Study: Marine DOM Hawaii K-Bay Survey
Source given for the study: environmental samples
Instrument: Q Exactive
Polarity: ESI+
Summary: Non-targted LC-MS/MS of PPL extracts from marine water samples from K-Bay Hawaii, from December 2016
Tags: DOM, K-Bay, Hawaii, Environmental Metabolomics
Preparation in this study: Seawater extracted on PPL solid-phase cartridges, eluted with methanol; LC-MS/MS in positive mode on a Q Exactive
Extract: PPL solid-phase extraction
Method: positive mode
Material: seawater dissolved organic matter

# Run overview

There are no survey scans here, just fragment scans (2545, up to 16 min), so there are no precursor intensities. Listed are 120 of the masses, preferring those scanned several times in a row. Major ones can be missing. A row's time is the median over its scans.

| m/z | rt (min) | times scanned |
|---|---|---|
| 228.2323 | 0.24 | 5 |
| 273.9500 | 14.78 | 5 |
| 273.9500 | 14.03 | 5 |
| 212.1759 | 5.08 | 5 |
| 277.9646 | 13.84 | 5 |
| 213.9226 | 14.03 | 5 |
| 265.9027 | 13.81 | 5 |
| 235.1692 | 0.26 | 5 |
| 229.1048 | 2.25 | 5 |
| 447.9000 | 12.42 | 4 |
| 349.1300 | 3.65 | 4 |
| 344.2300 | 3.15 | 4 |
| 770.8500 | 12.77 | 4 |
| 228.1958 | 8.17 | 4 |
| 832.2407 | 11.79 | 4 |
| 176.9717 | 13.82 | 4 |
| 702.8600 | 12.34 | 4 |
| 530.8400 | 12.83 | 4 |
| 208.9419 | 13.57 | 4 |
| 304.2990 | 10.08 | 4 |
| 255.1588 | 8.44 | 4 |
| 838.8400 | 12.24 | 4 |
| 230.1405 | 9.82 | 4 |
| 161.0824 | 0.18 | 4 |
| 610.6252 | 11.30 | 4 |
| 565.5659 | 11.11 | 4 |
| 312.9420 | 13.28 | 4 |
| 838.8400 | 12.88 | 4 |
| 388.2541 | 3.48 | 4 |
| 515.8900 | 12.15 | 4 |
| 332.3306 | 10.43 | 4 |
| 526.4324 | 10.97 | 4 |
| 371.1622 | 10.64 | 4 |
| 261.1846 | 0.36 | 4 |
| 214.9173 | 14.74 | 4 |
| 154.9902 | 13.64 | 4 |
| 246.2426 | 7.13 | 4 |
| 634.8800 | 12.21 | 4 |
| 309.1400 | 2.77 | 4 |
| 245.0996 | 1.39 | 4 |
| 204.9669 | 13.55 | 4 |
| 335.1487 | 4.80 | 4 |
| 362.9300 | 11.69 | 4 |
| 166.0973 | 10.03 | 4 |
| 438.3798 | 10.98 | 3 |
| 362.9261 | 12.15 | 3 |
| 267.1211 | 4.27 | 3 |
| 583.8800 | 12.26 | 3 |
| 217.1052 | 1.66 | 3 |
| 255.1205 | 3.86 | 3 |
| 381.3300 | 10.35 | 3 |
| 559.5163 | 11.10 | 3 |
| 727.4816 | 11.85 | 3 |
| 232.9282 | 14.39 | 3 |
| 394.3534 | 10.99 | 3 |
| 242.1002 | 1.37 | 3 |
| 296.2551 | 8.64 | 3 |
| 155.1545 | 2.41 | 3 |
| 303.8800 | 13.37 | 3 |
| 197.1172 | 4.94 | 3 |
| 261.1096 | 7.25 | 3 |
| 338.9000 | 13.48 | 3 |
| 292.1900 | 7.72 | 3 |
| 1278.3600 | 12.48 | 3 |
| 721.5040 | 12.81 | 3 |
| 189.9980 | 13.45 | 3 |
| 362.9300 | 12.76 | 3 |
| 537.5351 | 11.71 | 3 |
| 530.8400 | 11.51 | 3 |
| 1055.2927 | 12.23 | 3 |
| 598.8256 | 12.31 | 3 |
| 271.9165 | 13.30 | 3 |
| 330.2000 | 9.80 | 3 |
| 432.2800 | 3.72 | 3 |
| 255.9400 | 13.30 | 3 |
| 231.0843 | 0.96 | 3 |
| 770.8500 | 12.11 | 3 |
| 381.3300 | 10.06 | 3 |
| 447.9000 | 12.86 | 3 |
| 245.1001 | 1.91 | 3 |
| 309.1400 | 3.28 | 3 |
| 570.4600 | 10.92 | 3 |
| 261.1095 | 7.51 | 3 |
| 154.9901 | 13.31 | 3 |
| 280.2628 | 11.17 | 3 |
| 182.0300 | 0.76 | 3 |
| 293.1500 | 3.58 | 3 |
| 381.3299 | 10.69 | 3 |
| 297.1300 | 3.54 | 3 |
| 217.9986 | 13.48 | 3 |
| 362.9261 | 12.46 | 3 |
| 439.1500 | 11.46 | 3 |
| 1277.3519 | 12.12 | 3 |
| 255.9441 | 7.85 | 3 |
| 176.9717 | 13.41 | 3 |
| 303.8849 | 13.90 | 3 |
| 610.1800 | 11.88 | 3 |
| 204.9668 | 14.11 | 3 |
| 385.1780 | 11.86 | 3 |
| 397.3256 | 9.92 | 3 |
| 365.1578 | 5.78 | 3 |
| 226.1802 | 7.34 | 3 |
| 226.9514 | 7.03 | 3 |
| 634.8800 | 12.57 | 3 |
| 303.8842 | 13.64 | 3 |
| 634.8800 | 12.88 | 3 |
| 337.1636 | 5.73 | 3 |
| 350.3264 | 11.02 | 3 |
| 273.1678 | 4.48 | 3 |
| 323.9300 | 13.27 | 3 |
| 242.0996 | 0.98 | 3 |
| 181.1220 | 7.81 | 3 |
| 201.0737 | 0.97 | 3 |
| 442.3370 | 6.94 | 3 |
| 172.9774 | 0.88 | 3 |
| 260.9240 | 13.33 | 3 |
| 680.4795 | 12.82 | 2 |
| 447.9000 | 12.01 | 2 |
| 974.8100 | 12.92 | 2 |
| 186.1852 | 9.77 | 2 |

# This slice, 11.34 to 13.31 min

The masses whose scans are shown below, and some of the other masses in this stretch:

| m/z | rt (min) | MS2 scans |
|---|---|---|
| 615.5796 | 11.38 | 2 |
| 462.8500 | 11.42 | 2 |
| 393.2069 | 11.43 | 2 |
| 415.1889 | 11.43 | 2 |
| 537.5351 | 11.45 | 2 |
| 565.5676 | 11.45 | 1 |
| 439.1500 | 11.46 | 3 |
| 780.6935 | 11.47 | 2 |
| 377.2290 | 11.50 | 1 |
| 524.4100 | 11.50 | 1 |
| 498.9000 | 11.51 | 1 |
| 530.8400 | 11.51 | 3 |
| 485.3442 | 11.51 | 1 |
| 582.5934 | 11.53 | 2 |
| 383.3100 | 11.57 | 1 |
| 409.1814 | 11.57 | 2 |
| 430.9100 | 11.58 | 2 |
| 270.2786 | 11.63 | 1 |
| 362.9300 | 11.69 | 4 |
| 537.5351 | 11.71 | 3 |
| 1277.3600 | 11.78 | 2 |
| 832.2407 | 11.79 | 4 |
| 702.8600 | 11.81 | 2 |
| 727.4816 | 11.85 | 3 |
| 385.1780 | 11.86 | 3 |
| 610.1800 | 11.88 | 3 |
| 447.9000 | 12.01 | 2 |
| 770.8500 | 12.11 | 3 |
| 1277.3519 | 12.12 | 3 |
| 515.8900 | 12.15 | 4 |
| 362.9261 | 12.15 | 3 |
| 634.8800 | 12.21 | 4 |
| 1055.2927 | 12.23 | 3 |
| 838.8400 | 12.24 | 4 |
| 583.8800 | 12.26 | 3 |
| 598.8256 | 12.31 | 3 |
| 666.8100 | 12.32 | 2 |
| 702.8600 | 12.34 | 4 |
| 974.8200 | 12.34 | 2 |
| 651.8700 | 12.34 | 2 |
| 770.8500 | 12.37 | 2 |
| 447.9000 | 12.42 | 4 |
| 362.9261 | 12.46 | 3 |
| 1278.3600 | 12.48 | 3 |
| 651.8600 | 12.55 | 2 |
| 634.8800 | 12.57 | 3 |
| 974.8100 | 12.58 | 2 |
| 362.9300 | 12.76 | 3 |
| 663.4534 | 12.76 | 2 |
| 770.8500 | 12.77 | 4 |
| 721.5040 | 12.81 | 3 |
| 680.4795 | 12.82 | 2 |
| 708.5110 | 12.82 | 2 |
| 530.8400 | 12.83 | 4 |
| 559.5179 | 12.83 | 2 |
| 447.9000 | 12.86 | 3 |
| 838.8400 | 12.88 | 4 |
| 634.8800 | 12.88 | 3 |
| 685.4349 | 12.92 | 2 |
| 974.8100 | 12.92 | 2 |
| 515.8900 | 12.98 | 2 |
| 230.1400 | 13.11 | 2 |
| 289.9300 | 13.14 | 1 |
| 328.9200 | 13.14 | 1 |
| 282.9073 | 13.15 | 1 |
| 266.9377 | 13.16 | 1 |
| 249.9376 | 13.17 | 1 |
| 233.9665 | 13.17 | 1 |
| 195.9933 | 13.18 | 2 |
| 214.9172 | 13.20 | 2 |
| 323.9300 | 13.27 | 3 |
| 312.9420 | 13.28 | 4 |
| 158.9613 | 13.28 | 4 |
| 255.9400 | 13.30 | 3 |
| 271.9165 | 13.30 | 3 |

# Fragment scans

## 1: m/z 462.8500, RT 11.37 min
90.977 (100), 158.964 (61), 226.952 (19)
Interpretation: Reads as salt cluster ion (C4H8O10Cl2Na6K+).

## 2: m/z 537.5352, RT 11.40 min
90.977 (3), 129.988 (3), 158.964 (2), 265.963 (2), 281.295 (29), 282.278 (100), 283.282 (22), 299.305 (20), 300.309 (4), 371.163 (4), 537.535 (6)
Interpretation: Tentatively N-[2-(hexadecanoylamino)ethyl]hexadecanamide, CCCCCCCCCCCCCCCC(=O)NCCNC(=O)CCCCCCCCCCCCCCC or a related isomer (C34H68N2O2, [M+H]+). Likely class: Fatty Acyls.
Peak formulas, by exact mass:
  281.295 C18H37N2+
  282.278 C18H36NO+
  299.305 C18H39N2O+
  537.535 C34H69N2O2+ precursor

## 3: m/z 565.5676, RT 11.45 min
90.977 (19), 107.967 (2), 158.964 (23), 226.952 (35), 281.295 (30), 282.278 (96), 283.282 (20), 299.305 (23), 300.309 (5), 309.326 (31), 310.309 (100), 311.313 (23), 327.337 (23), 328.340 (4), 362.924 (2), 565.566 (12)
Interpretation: Likely N-[2-(hexadecanoylamino)ethyl]octadecanamide, CCCCCCCCCCCCCCCCCC(=O)NCCNC(=O)CCCCCCCCCCCCCCC or a close isomer (C36H72N2O2, [M+H]+).
Peak formulas, by exact mass:
  281.295 C18H37N2+
  282.278 C18H36NO+
  299.305 C18H39N2O+
  309.326 C20H41N2+
  310.309 C20H40NO+
  327.337 C20H43N2O+
  565.566 C36H73N2O2+ precursor

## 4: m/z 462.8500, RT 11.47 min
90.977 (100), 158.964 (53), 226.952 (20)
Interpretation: Reads as salt cluster ion (C4H8O10Cl2Na6K+).

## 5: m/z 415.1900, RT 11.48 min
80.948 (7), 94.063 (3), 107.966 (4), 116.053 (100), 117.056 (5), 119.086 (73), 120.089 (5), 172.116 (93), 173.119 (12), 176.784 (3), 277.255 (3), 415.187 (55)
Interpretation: Tentative composition C18H36N2NaOS3+. This ion alone may not settle the call.
Peak formulas, by exact mass:
  116.053 C5H10NS+
  119.086 C9H11+
  172.116 C9H18NS+
  415.187 C18H36N2NaOS3+ precursor

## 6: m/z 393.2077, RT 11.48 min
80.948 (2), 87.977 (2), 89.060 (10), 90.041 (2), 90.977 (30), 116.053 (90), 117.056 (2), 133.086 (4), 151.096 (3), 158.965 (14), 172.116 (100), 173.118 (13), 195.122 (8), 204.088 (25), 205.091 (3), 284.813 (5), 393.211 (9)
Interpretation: Tentative composition C18H37N2OS3+.
Peak formulas, by exact mass:
  116.053 C5H10NS+
  172.116 C9H18NS+
  204.088 C9H18NS2+

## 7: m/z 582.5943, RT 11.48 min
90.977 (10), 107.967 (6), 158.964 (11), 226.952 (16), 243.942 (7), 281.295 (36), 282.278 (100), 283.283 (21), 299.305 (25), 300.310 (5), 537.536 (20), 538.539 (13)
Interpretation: Appears at about the same time as scan 3, and the two masses fit one molecule, C36H72N2O2, as [M+H]+ there and [M+NH4]+ here. Likely N-[2-(hexadecanoylamino)ethyl]octadecanamide, CCCCCCCCCCCCCCCCCC(=O)NCCNC(=O)CCCCCCCCCCCCCCC or a close isomer (C36H72N2O2, [M+NH4]+).
Peak formulas, by exact mass:
  281.295 C18H37N2+
  282.278 C18H36NO+
  299.305 C18H39N2O+
  537.536 C34H69N2O2+ (loss of C2H7N)

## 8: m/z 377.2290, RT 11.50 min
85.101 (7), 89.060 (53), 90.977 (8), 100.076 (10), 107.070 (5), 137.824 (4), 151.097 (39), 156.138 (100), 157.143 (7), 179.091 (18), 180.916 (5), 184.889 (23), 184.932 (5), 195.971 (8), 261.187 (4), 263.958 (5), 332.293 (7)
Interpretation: Tentative composition C22H33O5+. The call may need more than this one scan.

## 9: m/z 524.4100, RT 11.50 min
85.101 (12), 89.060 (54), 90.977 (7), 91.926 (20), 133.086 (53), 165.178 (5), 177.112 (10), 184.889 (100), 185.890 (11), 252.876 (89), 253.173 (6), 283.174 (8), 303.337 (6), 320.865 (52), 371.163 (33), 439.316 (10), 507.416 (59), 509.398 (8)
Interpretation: No confident formula. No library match.

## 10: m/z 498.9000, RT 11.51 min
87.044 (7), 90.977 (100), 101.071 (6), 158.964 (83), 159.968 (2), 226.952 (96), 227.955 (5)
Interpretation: Likely salt cluster ion.

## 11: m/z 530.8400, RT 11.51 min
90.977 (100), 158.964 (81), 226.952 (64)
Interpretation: Reads as salt cluster ion (C5H9O12Cl2Na7K+).

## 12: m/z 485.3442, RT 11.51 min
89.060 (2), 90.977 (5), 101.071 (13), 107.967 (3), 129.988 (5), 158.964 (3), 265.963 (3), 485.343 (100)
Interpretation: No confident formula. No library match.

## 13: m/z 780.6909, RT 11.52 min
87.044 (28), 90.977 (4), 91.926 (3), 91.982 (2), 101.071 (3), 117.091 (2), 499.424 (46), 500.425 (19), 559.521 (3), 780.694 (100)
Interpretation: No confident formula. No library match.

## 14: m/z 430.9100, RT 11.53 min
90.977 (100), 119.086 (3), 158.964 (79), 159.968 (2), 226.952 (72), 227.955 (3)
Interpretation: Likely salt cluster ion.

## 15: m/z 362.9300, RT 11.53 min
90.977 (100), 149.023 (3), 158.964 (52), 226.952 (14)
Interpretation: Likely salt cluster ion.

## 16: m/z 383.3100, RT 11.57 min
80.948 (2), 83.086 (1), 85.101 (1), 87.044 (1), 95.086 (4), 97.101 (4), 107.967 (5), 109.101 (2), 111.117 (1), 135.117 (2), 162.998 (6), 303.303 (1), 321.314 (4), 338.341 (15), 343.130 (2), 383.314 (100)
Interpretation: No confident formula. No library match.

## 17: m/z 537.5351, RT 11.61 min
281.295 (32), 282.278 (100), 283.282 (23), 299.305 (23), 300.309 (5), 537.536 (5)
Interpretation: Tentatively N-[2-(hexadecanoylamino)ethyl]hexadecanamide, CCCCCCCCCCCCCCCC(=O)NCCNC(=O)CCCCCCCCCCCCCCC or a related isomer (C34H68N2O2, [M+H]+). Likely class: Fatty Acyls.
Peak formulas, by exact mass:
  281.295 C18H37N2+
  282.278 C18H36NO+
  299.305 C18H39N2O+
  537.536 C34H69N2O2+ precursor

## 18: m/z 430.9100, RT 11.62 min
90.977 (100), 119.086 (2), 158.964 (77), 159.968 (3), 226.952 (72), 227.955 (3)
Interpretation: Likely salt cluster ion.

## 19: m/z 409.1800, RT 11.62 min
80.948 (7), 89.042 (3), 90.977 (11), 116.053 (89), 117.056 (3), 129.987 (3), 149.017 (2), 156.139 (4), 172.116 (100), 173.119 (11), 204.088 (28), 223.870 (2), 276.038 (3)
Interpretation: Ranked ion formulas (unconfirmed): C20H29N2O5S+, score 0.09. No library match.

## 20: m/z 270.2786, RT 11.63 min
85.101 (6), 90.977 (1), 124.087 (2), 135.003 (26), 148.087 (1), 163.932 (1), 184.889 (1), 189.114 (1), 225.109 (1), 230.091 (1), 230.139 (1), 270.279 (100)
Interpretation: The ion is C17H36NO+. A better scan would help confirm this.

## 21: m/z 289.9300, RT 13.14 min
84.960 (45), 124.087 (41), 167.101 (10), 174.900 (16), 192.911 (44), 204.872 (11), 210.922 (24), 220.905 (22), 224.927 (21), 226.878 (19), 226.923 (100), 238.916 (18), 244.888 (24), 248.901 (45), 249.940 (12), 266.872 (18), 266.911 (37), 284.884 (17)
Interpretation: Likely inorganic or metal-containing ion.

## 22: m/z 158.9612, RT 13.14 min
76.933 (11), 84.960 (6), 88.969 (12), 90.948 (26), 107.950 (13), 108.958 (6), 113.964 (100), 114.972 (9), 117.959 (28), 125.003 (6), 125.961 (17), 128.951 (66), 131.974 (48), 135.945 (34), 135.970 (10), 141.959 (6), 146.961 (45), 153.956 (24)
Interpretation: Likely inorganic or metal-containing ion.

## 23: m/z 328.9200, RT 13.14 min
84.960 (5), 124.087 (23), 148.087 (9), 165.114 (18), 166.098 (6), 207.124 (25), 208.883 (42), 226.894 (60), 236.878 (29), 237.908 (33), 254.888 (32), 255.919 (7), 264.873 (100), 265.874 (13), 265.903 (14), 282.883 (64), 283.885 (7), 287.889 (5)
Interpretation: Likely inorganic or metal-containing ion.

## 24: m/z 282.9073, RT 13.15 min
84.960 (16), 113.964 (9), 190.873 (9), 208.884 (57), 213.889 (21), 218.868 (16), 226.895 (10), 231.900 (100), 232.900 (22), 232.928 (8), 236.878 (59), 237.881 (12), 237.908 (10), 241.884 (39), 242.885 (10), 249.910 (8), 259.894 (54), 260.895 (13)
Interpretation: Likely inorganic or metal-containing ion.

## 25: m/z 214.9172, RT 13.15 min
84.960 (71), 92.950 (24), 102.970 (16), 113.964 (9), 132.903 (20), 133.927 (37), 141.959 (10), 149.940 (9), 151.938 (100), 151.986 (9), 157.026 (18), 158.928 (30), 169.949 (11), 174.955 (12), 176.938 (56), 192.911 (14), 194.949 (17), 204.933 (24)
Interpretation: Likely inorganic or metal-containing ion.

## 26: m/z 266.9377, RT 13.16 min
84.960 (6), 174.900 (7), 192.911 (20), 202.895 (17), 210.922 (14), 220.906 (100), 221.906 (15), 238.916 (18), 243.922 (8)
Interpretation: Likely inorganic or metal-containing ion.

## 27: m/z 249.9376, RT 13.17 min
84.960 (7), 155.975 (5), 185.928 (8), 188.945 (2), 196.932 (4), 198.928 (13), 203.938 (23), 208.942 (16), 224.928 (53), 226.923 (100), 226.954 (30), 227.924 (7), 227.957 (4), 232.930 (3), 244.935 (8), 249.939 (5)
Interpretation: Likely inorganic or metal-containing ion.

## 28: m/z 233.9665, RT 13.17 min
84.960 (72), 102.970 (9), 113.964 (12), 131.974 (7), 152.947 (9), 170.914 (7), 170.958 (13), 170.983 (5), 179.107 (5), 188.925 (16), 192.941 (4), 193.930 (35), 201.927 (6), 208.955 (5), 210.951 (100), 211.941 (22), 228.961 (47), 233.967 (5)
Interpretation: Likely inorganic or metal-containing ion.

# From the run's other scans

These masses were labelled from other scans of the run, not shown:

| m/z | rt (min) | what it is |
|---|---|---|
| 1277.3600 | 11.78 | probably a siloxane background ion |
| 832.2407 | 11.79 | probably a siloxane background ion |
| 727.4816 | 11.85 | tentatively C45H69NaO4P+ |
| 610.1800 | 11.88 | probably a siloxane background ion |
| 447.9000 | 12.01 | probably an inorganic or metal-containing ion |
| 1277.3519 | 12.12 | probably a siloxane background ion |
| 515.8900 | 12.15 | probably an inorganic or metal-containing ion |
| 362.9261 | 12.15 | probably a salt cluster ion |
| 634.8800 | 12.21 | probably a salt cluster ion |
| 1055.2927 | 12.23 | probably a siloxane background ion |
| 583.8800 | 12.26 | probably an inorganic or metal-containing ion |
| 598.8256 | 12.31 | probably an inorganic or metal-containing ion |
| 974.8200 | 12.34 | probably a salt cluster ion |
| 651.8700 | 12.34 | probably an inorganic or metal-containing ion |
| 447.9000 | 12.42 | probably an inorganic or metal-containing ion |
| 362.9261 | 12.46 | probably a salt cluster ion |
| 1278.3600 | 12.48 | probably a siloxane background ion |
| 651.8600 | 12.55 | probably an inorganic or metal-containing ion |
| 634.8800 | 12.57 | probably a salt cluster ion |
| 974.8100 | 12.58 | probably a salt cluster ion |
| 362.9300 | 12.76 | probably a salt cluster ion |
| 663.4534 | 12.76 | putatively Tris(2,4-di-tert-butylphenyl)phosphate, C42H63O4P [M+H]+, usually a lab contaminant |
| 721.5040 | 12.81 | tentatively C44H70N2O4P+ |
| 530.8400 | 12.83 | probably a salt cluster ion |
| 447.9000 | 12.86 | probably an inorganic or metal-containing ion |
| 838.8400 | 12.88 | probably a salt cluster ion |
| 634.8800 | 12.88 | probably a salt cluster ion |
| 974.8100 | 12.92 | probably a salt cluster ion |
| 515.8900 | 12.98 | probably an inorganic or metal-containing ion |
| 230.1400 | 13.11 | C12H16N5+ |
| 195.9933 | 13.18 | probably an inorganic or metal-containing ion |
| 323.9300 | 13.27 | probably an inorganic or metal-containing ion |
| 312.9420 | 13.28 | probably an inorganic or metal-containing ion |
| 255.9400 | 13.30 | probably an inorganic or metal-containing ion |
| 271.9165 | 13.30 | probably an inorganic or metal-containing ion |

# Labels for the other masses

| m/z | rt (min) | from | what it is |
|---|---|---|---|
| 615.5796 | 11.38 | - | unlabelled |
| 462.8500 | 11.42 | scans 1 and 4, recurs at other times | probably a salt cluster ion (perhaps background, or a peak's tail) |
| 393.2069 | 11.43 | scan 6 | tentatively C18H37N2OS3+ |
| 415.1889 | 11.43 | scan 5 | tentatively C18H36N2NaOS3+ |
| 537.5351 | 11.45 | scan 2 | tentatively N-[2-(hexadecanoylamino)ethyl]hexadecanamide or an isomer, C34H68N2O2 [M+H]+, usually a lab contaminant |
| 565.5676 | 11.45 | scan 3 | likely N-[2-(hexadecanoylamino)ethyl]octadecanamide or an isomer, C36H72N2O2 [M+H]+, usually a lab contaminant |
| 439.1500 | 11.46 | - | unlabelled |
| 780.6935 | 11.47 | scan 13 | unlabelled |
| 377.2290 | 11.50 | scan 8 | tentatively C22H33O5+ |
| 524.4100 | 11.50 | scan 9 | unlabelled |
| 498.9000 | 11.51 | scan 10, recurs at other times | probably a salt cluster ion (perhaps background, or a peak's tail) |
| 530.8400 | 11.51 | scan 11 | probably a salt cluster ion |
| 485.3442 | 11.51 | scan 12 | unlabelled |
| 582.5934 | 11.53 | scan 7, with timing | probably [M+NH4]+ of the molecule that gives 565.5676 (likely N-[2-(hexadecanoylamino)ethyl]octadecanamide or an isomer), usually a lab contaminant |
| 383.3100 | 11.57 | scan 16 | unlabelled |
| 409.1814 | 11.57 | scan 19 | unlabelled |
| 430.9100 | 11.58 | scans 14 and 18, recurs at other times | probably a salt cluster ion (perhaps background, or a peak's tail) |
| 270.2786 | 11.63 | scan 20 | probably C17H36NO+ |
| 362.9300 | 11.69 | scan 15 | probably a salt cluster ion |
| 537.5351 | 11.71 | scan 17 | tentatively N-[2-(hexadecanoylamino)ethyl]hexadecanamide or an isomer, C34H68N2O2 [M+H]+, usually a lab contaminant |
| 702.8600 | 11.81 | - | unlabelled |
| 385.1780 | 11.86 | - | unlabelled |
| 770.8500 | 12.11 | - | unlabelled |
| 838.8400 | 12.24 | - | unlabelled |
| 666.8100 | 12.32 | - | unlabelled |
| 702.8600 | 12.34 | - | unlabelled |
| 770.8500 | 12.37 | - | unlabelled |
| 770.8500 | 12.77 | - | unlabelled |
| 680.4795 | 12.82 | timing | probably [M+NH4]+ of the molecule that gives 663.4534 (putatively Tris(2,4-di-tert-butylphenyl)phosphate), usually a lab contaminant |
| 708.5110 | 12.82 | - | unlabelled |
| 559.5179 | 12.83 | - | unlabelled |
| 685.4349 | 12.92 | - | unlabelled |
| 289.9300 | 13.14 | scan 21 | probably an inorganic or metal-containing ion |
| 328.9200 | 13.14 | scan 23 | probably an inorganic or metal-containing ion |
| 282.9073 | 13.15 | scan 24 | probably an inorganic or metal-containing ion |
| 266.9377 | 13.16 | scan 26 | probably an inorganic or metal-containing ion |
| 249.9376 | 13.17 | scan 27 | probably an inorganic or metal-containing ion |
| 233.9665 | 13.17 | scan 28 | probably an inorganic or metal-containing ion |
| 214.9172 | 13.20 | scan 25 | probably an inorganic or metal-containing ion |
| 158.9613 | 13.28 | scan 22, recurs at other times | probably an inorganic or metal-containing ion (perhaps background, or a peak's tail) |

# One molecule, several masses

- At 11.45 min, 2 masses probably come from one molecule, likely N-[2-(hexadecanoylamino)ethyl]octadecanamide or an isomer (C36H72N2O2), usually a lab contaminant: 565.5676 [M+H]+ and 582.5934 [M+NH4]+.
- At 12.76 min, 2 masses probably come from one molecule, putatively Tris(2,4-di-tert-butylphenyl)phosphate (C42H63O4P), usually a lab contaminant: 663.4534 [M+H]+ and 680.4795 [M+NH4]+.